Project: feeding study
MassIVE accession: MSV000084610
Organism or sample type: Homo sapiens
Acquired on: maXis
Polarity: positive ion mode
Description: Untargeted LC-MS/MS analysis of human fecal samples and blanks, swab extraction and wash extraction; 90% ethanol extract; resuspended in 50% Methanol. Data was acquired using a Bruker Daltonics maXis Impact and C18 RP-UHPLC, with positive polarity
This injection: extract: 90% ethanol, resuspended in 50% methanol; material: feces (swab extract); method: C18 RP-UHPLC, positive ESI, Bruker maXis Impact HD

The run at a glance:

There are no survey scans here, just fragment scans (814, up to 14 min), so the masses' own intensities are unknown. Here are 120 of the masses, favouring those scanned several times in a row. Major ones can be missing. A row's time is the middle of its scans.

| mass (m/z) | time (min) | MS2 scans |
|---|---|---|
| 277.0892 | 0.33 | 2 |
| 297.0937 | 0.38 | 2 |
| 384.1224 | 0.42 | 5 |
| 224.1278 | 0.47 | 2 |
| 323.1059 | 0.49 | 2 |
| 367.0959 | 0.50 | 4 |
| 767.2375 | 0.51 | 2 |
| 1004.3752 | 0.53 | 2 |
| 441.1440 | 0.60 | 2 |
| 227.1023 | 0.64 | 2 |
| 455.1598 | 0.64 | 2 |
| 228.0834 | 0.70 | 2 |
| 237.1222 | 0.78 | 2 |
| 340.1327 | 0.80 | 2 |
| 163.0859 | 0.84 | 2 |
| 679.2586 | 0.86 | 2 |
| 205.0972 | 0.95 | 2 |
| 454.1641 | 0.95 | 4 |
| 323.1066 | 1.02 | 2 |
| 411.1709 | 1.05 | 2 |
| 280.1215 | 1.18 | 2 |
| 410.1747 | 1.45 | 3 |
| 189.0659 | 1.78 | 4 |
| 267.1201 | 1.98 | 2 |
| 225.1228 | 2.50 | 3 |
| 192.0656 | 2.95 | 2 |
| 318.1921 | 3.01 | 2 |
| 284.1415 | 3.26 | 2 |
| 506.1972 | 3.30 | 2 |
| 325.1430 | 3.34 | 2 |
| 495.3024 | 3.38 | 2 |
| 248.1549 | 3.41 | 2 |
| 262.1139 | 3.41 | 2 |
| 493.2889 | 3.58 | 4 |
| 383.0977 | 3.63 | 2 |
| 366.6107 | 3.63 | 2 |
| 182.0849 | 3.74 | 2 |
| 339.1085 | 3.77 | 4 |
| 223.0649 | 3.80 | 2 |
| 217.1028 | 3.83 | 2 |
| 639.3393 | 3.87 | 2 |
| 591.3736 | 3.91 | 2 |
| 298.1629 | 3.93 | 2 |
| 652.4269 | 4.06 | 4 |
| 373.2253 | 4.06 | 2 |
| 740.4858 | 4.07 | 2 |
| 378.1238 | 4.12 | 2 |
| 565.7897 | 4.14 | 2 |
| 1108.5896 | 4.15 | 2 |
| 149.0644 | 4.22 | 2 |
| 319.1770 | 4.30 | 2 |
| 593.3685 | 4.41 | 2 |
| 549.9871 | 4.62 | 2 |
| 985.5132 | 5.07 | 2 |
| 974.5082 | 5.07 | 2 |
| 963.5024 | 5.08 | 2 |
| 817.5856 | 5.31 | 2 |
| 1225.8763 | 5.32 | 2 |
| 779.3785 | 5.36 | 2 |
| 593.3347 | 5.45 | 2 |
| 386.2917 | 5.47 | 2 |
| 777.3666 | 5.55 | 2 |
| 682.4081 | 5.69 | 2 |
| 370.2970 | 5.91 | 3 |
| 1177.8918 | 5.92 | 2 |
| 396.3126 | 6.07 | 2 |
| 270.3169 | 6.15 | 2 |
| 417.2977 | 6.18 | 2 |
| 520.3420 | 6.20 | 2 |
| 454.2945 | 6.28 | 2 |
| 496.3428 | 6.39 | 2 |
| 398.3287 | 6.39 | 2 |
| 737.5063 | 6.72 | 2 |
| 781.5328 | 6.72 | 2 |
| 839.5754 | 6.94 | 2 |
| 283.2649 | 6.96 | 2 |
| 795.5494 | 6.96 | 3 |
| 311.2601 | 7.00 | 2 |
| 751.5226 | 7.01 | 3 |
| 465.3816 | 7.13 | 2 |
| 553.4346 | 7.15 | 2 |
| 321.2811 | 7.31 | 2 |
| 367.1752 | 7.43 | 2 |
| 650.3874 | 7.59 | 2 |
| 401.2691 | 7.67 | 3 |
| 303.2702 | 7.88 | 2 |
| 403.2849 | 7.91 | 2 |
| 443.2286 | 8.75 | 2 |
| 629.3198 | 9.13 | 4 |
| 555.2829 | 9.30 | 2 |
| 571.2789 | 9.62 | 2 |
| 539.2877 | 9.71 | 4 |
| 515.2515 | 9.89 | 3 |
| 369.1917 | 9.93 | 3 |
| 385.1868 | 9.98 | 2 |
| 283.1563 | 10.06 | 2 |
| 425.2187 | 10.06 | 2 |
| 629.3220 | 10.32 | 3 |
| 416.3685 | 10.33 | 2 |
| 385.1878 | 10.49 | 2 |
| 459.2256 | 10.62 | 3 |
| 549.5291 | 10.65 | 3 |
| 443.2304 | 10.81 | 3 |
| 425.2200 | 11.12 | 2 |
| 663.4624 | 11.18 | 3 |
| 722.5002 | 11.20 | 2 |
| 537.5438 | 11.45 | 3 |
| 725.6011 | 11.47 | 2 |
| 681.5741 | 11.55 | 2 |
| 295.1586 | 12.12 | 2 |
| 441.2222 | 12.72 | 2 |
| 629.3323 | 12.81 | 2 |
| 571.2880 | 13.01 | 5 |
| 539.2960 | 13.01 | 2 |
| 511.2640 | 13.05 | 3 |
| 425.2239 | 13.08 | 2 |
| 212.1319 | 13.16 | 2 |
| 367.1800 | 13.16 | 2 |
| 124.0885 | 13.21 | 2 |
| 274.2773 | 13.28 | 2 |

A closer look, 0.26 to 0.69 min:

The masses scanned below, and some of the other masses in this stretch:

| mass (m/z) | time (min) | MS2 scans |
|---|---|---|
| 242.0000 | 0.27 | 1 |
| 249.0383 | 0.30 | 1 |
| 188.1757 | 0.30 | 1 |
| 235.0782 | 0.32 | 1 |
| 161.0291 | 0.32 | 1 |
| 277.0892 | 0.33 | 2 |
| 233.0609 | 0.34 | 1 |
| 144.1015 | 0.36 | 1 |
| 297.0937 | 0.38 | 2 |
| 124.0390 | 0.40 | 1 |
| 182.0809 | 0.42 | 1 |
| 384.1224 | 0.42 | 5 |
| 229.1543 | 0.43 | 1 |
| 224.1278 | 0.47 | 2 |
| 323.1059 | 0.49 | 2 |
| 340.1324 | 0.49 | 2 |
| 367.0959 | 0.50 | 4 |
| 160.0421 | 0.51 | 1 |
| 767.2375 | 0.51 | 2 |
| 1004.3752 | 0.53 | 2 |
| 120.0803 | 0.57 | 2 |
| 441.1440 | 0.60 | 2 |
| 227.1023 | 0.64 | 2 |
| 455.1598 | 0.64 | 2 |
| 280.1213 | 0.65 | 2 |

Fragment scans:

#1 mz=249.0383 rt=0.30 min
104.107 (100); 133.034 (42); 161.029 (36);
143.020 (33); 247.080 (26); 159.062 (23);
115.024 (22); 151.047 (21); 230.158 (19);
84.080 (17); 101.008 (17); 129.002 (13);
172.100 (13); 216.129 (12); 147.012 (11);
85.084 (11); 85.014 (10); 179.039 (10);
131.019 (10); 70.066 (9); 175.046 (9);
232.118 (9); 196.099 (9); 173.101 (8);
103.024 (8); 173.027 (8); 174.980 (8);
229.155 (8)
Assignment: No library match. No formula scored well. By mass alone: 70.066 C4H8N+.

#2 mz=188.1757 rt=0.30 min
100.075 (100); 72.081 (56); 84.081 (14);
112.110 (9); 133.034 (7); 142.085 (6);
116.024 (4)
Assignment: Tentative: N1-Acetylspermidine (C9H21N3O, [M+H]+), C(CNCCCCN)CNC(C)=O, or a close isomer.
Fragment ions: 100.075 = C5H10NO+; 84.081 = C5H10N+; 72.081 = C4H10N+

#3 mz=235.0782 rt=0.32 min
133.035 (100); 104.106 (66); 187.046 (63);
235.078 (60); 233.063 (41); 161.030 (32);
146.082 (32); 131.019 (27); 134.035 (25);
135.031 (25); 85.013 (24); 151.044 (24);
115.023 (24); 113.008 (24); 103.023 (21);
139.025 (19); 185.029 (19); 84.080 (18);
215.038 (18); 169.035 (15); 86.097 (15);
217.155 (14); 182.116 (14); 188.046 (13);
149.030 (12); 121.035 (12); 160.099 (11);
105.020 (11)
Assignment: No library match. No formula scored well. By mass alone: 84.080 C5H10N+.

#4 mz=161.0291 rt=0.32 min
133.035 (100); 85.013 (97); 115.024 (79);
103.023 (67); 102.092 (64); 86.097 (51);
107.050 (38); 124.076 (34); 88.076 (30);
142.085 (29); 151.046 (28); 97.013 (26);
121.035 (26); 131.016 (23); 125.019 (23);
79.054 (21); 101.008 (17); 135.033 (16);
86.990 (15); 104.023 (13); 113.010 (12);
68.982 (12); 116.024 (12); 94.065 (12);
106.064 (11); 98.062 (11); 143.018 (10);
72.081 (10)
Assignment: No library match. No formula scored well. Neutral losses: CO to 133.035, CH2O2 to 115.024, C2H4O2 to 101.008, CH2O2 + H2O to 97.013.

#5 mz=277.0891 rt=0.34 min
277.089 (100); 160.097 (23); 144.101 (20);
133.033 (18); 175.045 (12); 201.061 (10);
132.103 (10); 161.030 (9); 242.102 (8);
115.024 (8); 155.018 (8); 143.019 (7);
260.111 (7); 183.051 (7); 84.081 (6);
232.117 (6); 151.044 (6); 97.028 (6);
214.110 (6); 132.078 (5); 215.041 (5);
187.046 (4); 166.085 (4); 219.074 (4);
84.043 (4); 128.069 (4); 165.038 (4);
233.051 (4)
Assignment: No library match. No formula scored well. By mass alone: 84.081 C5H10N+.

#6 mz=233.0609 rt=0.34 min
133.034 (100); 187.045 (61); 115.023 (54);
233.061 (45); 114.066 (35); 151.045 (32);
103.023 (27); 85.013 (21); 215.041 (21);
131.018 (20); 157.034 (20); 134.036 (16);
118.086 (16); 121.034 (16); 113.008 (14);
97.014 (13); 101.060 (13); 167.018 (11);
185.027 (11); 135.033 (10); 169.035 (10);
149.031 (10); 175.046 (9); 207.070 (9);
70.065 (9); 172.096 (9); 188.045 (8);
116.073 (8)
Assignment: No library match. No formula scored well.

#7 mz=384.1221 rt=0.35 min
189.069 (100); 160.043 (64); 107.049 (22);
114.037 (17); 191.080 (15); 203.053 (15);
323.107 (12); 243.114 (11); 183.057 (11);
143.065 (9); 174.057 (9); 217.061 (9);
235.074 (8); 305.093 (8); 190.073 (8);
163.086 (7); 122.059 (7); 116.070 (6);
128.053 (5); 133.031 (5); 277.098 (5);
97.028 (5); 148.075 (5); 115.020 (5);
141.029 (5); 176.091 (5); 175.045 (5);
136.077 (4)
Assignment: Tentatively amoxicilloic acid, CC1(C)SC(C(NC(=O)C(N)c2ccc(O)cc2)C(=O)O)NC1C(=O)O or a related isomer (C16H21N3O6S, [M+H]+). Estimated probability 0.58.
Fragment ions: 323.107 = C15H19N2O4S+; 243.114 = C14H15N2O2+; 235.074 = C8H15N2O4S+; 217.061 = C11H9N2O3+; 203.053 = C12H11OS+; 183.057 = C11H7N2O+; 176.091 = C7H14NO4+; 174.057 = C10H8NO2+; 163.086 = C9H11N2O+; 160.043 = C6H10NO2S+; 148.075 = C9H10NO+; 143.065 = C6H11N2S+; 141.029 = C5H5N2O3+; 136.077 = C8H10NO+; 128.053 = C6H10NS+; 122.059 = C7H8NO+; 116.070 = C5H10NO2+; 114.037 = C5H8NS+; 107.049 = C7H7O+; 97.028 = C5H5O2+

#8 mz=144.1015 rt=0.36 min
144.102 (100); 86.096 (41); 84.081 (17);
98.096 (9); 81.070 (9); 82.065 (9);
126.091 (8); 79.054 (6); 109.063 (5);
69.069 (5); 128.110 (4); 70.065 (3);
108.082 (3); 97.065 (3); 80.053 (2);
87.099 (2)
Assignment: The ion is C7H14NO2+. Possibly formed in the source. Estimated probability 1.00.
Fragment ions: 144.102 = precursor; 126.091 = C7H12NO+; 108.082 = C7H10N+; 98.096 = C6H12N+; 97.065 = C6H9O+; 86.096 = C5H12N+; 84.081 = C5H10N+; 82.065 = C5H8N+; 81.070 = C6H9+; 79.054 = C6H7+; 70.065 = C4H8N+

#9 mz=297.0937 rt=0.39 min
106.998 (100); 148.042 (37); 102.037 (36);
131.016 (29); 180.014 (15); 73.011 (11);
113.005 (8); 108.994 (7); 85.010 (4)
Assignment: C10H20N2O4S2, [M+H]+: Penicillamine disulfide or an isomer (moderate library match). CC(C)(SSC(C)(C)C(N)C(=O)O)C(N)C(=O)O.
Fragment ions: 180.014 = C5H10NO2S2+; 148.042 = C5H10NO2S+; 131.016 = C5H7O2S+; 113.005 = C5H5OS+; 106.998 = C3H7S2+; 102.037 = C4H8NS+

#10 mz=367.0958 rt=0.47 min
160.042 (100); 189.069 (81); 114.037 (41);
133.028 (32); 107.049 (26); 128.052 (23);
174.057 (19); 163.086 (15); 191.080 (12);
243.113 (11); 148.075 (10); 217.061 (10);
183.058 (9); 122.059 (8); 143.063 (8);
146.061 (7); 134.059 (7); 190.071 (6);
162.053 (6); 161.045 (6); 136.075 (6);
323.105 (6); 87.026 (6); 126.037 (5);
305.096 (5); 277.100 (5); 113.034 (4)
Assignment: Ion C16H19N2O6S+, likely [M+H]+ of C16H18N2O6S; structure open. Estimated probability 0.96.
Fragment ions: 323.105 = C15H19N2O4S+; 305.096 = C15H17N2O3S+; 277.100 = C14H17N2O2S+; 243.113 = C14H15N2O2+; 217.061 = C11H9N2O3+; 183.058 = C8H11N2OS+; 174.057 = C7H12NO2S+; 163.086 = C9H11N2O+; 160.042 = C6H10NO2S+; 148.075 = C9H10NO+; 146.061 = C9H8NO+; 143.063 = C6H11N2S+; 136.075 = C8H10NO+; 134.059 = C8H8NO+; 133.028 = C8H5O2+; 128.052 = C6H10NS+; 126.037 = C6H8NS+; 122.059 = C7H8NO+; 114.037 = C5H8NS+; 113.034 = C4H5N2O2+; 107.049 = C7H7O+; 87.026 = C4H7S+

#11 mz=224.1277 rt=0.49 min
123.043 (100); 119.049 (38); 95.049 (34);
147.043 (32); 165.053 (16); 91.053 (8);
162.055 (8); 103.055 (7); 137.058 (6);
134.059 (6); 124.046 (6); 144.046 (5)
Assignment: Likely tyrosine betaine, C[N+](C)(C)C(Cc1ccc(O)cc1)C(=O)O (C12H18NO3, [M]+). Estimated probability 0.70.
Fragment ions: 162.055 = C9H8NO2+; 147.043 = C9H7O2+; 144.046 = C9H6NO+; 134.059 = C8H8NO+; 123.043 = C7H7O2+; 119.049 = C8H7O+; 103.055 = C8H7+; 95.049 = C6H7O+ (*c1ccc(O)cc1); 91.053 = C7H7+ benzyl/tropylium
Ranked candidates for C12H18NO3 [M]+: tyrosine betaine, C[N+](C)(C)C(Cc1ccc(O)cc1)C(=O)O, p=0.70; other, p=0.30

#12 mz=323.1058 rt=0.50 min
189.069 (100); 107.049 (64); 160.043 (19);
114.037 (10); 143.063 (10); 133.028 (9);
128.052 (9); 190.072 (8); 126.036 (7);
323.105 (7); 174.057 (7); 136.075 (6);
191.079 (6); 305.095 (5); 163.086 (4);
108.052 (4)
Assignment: Ion C15H19N2O4S+, likely [M+H]+ of C15H18N2O4S; structure open. Estimated probability 0.98.
Fragment ions: 323.105 = precursor; 305.095 = C15H17N2O3S+; 189.069 = C7H13N2O2S+; 174.057 = C7H12NO2S+; 163.086 = C9H11N2O+; 160.043 = C6H10NO2S+; 143.063 = C6H11N2S+; 136.075 = C8H10NO+; 133.028 = C8H5O2+; 128.052 = C6H10NS+; 126.036 = C6H8NS+; 114.037 = C5H8NS+; 107.049 = C7H7O+

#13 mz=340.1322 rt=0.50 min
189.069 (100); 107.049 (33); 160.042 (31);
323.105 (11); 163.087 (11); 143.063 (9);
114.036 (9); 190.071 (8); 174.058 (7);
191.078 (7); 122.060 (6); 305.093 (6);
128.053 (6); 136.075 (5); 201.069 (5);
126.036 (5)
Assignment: [M+H]+ of C15H21N3O4S; best candidate, uncertain: CC1(C)SC(CNC(=O)C(N)c2ccc(O)cc2)NC1C(=O)O. Estimated probability 0.63.
Fragment ions: 323.105 = C15H19N2O4S+; 305.093 = C15H17N2O3S+; 201.069 = C8H13N2O2S+; 189.069 = C7H13N2O2S+; 174.058 = C7H12NO2S+; 163.087 = C9H11N2O+; 160.042 = C6H10NO2S+; 143.063 = C6H11N2S+; 136.075 = C8H10NO+; 128.053 = C6H10NS+; 126.036 = C6H8NS+; 122.060 = C7H8NO+; 114.036 = C5H8NS+; 107.049 = C7H7O+
Ranked candidates for C15H21N3O4S [M+H]+: CC1(C)SC(CNC(=O)C(N)c2ccc(O)cc2)NC1C(=O)O, p=0.63; other, p=0.37

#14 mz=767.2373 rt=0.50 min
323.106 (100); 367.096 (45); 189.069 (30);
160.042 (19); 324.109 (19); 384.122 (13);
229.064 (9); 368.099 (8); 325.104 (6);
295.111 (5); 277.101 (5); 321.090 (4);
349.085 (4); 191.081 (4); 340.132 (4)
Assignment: Ion formula probably C32H43N6O12S2+. Estimated probability 0.90.
Fragment ions: 191.081 = C10H11N2O2+; 160.042 = C6H10NO2S+

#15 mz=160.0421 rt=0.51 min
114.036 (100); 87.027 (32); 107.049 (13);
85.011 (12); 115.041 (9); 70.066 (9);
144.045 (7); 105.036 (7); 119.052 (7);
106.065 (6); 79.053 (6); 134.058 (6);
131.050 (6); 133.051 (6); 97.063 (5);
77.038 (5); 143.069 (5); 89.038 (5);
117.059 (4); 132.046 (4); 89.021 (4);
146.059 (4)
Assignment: Ion formula probably C6H10NO2S+. This scan alone may not settle the call. Estimated probability 0.76.
Fragment ions: 114.036 = C5H8NS+; 105.036 = C4H9OS+; 87.027 = C4H7S+; 85.011 = C4H5S+; 77.038 = C6H5+; 70.066 = C4H8N+

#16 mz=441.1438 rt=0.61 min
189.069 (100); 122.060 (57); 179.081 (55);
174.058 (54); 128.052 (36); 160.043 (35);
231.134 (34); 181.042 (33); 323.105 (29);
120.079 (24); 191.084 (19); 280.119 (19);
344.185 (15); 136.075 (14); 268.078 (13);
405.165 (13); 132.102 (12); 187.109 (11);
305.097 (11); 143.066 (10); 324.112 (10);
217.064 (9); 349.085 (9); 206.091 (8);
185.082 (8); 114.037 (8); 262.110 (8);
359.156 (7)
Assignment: Ion C18H25N4O7S+, likely [M+H]+ of C18H24N4O7S; structure open. Estimated probability 0.84.
Fragment ions: 349.085 = C16H17N2O5S+; 323.105 = C15H19N2O4S+; 305.097 = C15H17N2O3S+; 280.119 = C14H18NO5+; 262.110 = C11H20NO4S+; 231.134 = C10H19N2O4+; 206.091 = C10H12N3O2+; 187.109 = C8H15N2O3+; 181.042 = C8H9N2OS+; 179.081 = C9H11N2O2+; 174.058 = C7H12NO2S+; 160.043 = C6H10NO2S+; 136.075 = C8H10NO+; 132.102 = C6H14NO2+; 128.052 = C6H10NS+; 122.060 = C7H8NO+; 114.037 = C5H8NS+

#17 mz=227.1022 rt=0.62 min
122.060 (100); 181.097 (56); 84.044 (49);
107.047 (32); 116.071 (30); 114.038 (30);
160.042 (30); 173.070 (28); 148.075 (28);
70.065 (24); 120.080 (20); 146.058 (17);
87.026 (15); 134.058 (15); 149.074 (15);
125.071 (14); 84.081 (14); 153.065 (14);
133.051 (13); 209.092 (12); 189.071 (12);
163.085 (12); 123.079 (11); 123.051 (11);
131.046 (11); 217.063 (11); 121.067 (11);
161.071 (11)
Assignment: The ion is C10H15N2O4+. Estimated probability 0.97.
Fragment ions: 209.092 = C10H13N2O3+; 181.097 = C9H13N2O2+; 173.070 = C10H9N2O+; 161.071 = C9H9N2O+; 153.065 = C7H9N2O2+; 148.075 = C9H10NO+; 131.046 = C4H7N2O3+; 125.071 = C6H9N2O+; 122.060 = C7H8NO+; 120.080 = C8H10N+; 116.071 = C5H10NO2+; 84.081 = C5H10N+; 84.044 = C4H6NO+; 70.065 = C4H8N+

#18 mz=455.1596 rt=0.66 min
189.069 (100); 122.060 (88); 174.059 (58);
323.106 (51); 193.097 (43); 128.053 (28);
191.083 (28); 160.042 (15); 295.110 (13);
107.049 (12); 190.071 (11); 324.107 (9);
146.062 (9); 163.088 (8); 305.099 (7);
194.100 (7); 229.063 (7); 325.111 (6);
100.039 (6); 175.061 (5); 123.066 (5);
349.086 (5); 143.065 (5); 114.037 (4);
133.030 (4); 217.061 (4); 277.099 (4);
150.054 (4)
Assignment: Ion C19H27N4O7S+, likely [M+H]+ of C19H26N4O7S; structure open. Estimated probability 0.82. Class: Carboxylic acids and derivatives.
Fragment ions: 349.086 = C16H17N2O5S+; 193.097 = C10H13N2O2+; 191.083 = C10H11N2O2+; 174.059 = C7H12NO2S+; 163.088 = C9H11N2O+; 160.042 = C6H10NO2S+; 150.054 = C8H8NO2+; 143.065 = C6H11N2S+; 128.053 = C6H10NS+; 122.060 = C7H8NO+; 114.037 = C5H8NS+; 107.049 = C7H7O+; 100.039 = C4H6NO2+
Ranked candidates for C19H26N4O7S [M+H]+: CC(N)C(=O)NC(C(=O)NC(C(=O)O)C1NC(C(=O)O)C(C)(C)S1)c1ccc(O)cc1 (in silico), p=0.10; other, p=0.90

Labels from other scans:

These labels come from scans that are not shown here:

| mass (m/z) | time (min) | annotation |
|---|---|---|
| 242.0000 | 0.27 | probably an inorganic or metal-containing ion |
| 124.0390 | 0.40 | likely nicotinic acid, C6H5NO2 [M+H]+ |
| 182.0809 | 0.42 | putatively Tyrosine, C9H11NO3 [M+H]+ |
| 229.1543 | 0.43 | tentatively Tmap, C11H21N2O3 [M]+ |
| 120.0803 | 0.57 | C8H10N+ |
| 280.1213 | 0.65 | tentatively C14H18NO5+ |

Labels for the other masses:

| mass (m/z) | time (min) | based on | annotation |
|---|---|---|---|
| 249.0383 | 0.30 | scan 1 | unassigned |
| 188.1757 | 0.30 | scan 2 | tentatively N1-Acetylspermidine or an isomer, C9H21N3O [M+H]+ |
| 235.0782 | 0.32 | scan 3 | unassigned |
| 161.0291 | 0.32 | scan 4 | unassigned |
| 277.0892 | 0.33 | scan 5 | unassigned |
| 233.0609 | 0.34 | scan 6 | unassigned |
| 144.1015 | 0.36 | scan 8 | C7H14NO2+ |
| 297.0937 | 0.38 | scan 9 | tentatively Penicillamine disulfide or an isomer, C10H20N2O4S2 [M+H]+ |
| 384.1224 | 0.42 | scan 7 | tentatively amoxicilloic acid or an isomer, C16H21N3O6S [M+H]+ |
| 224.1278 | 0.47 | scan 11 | likely tyrosine betaine, C12H18NO3 [M]+ |
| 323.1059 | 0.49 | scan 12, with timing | probably [M+H-NH3]+ of the molecule that gives 340.1324 (tentatively CC1(C)SC(CNC(=O)C(N)c2ccc(O)cc2)NC1C(=O)O) |
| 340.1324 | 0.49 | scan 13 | tentatively CC1(C)SC(CNC(=O)C(N)c2ccc(O)cc2)NC1C(=O)O, C15H21N3O4S [M+H]+ |
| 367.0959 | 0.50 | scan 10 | probably C16H18N2O6S [M+H]+ |
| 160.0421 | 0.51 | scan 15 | tentatively C6H10NO2S+ |
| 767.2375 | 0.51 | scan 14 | tentatively C32H43N6O12S2+ |
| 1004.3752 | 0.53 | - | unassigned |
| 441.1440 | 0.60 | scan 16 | probably C18H24N4O7S [M+H]+ |
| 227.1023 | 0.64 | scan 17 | C10H15N2O4+ |
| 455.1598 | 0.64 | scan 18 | probably C19H26N4O7S [M+H]+ |

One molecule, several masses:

- At 0.49 min, 2 masses probably come from one molecule, tentatively CC1(C)SC(CNC(=O)C(N)c2ccc(O)cc2)NC1C(=O)O (C15H21N3O4S): 340.1324 [M+H]+ and 323.1059 [M+H-NH3]+.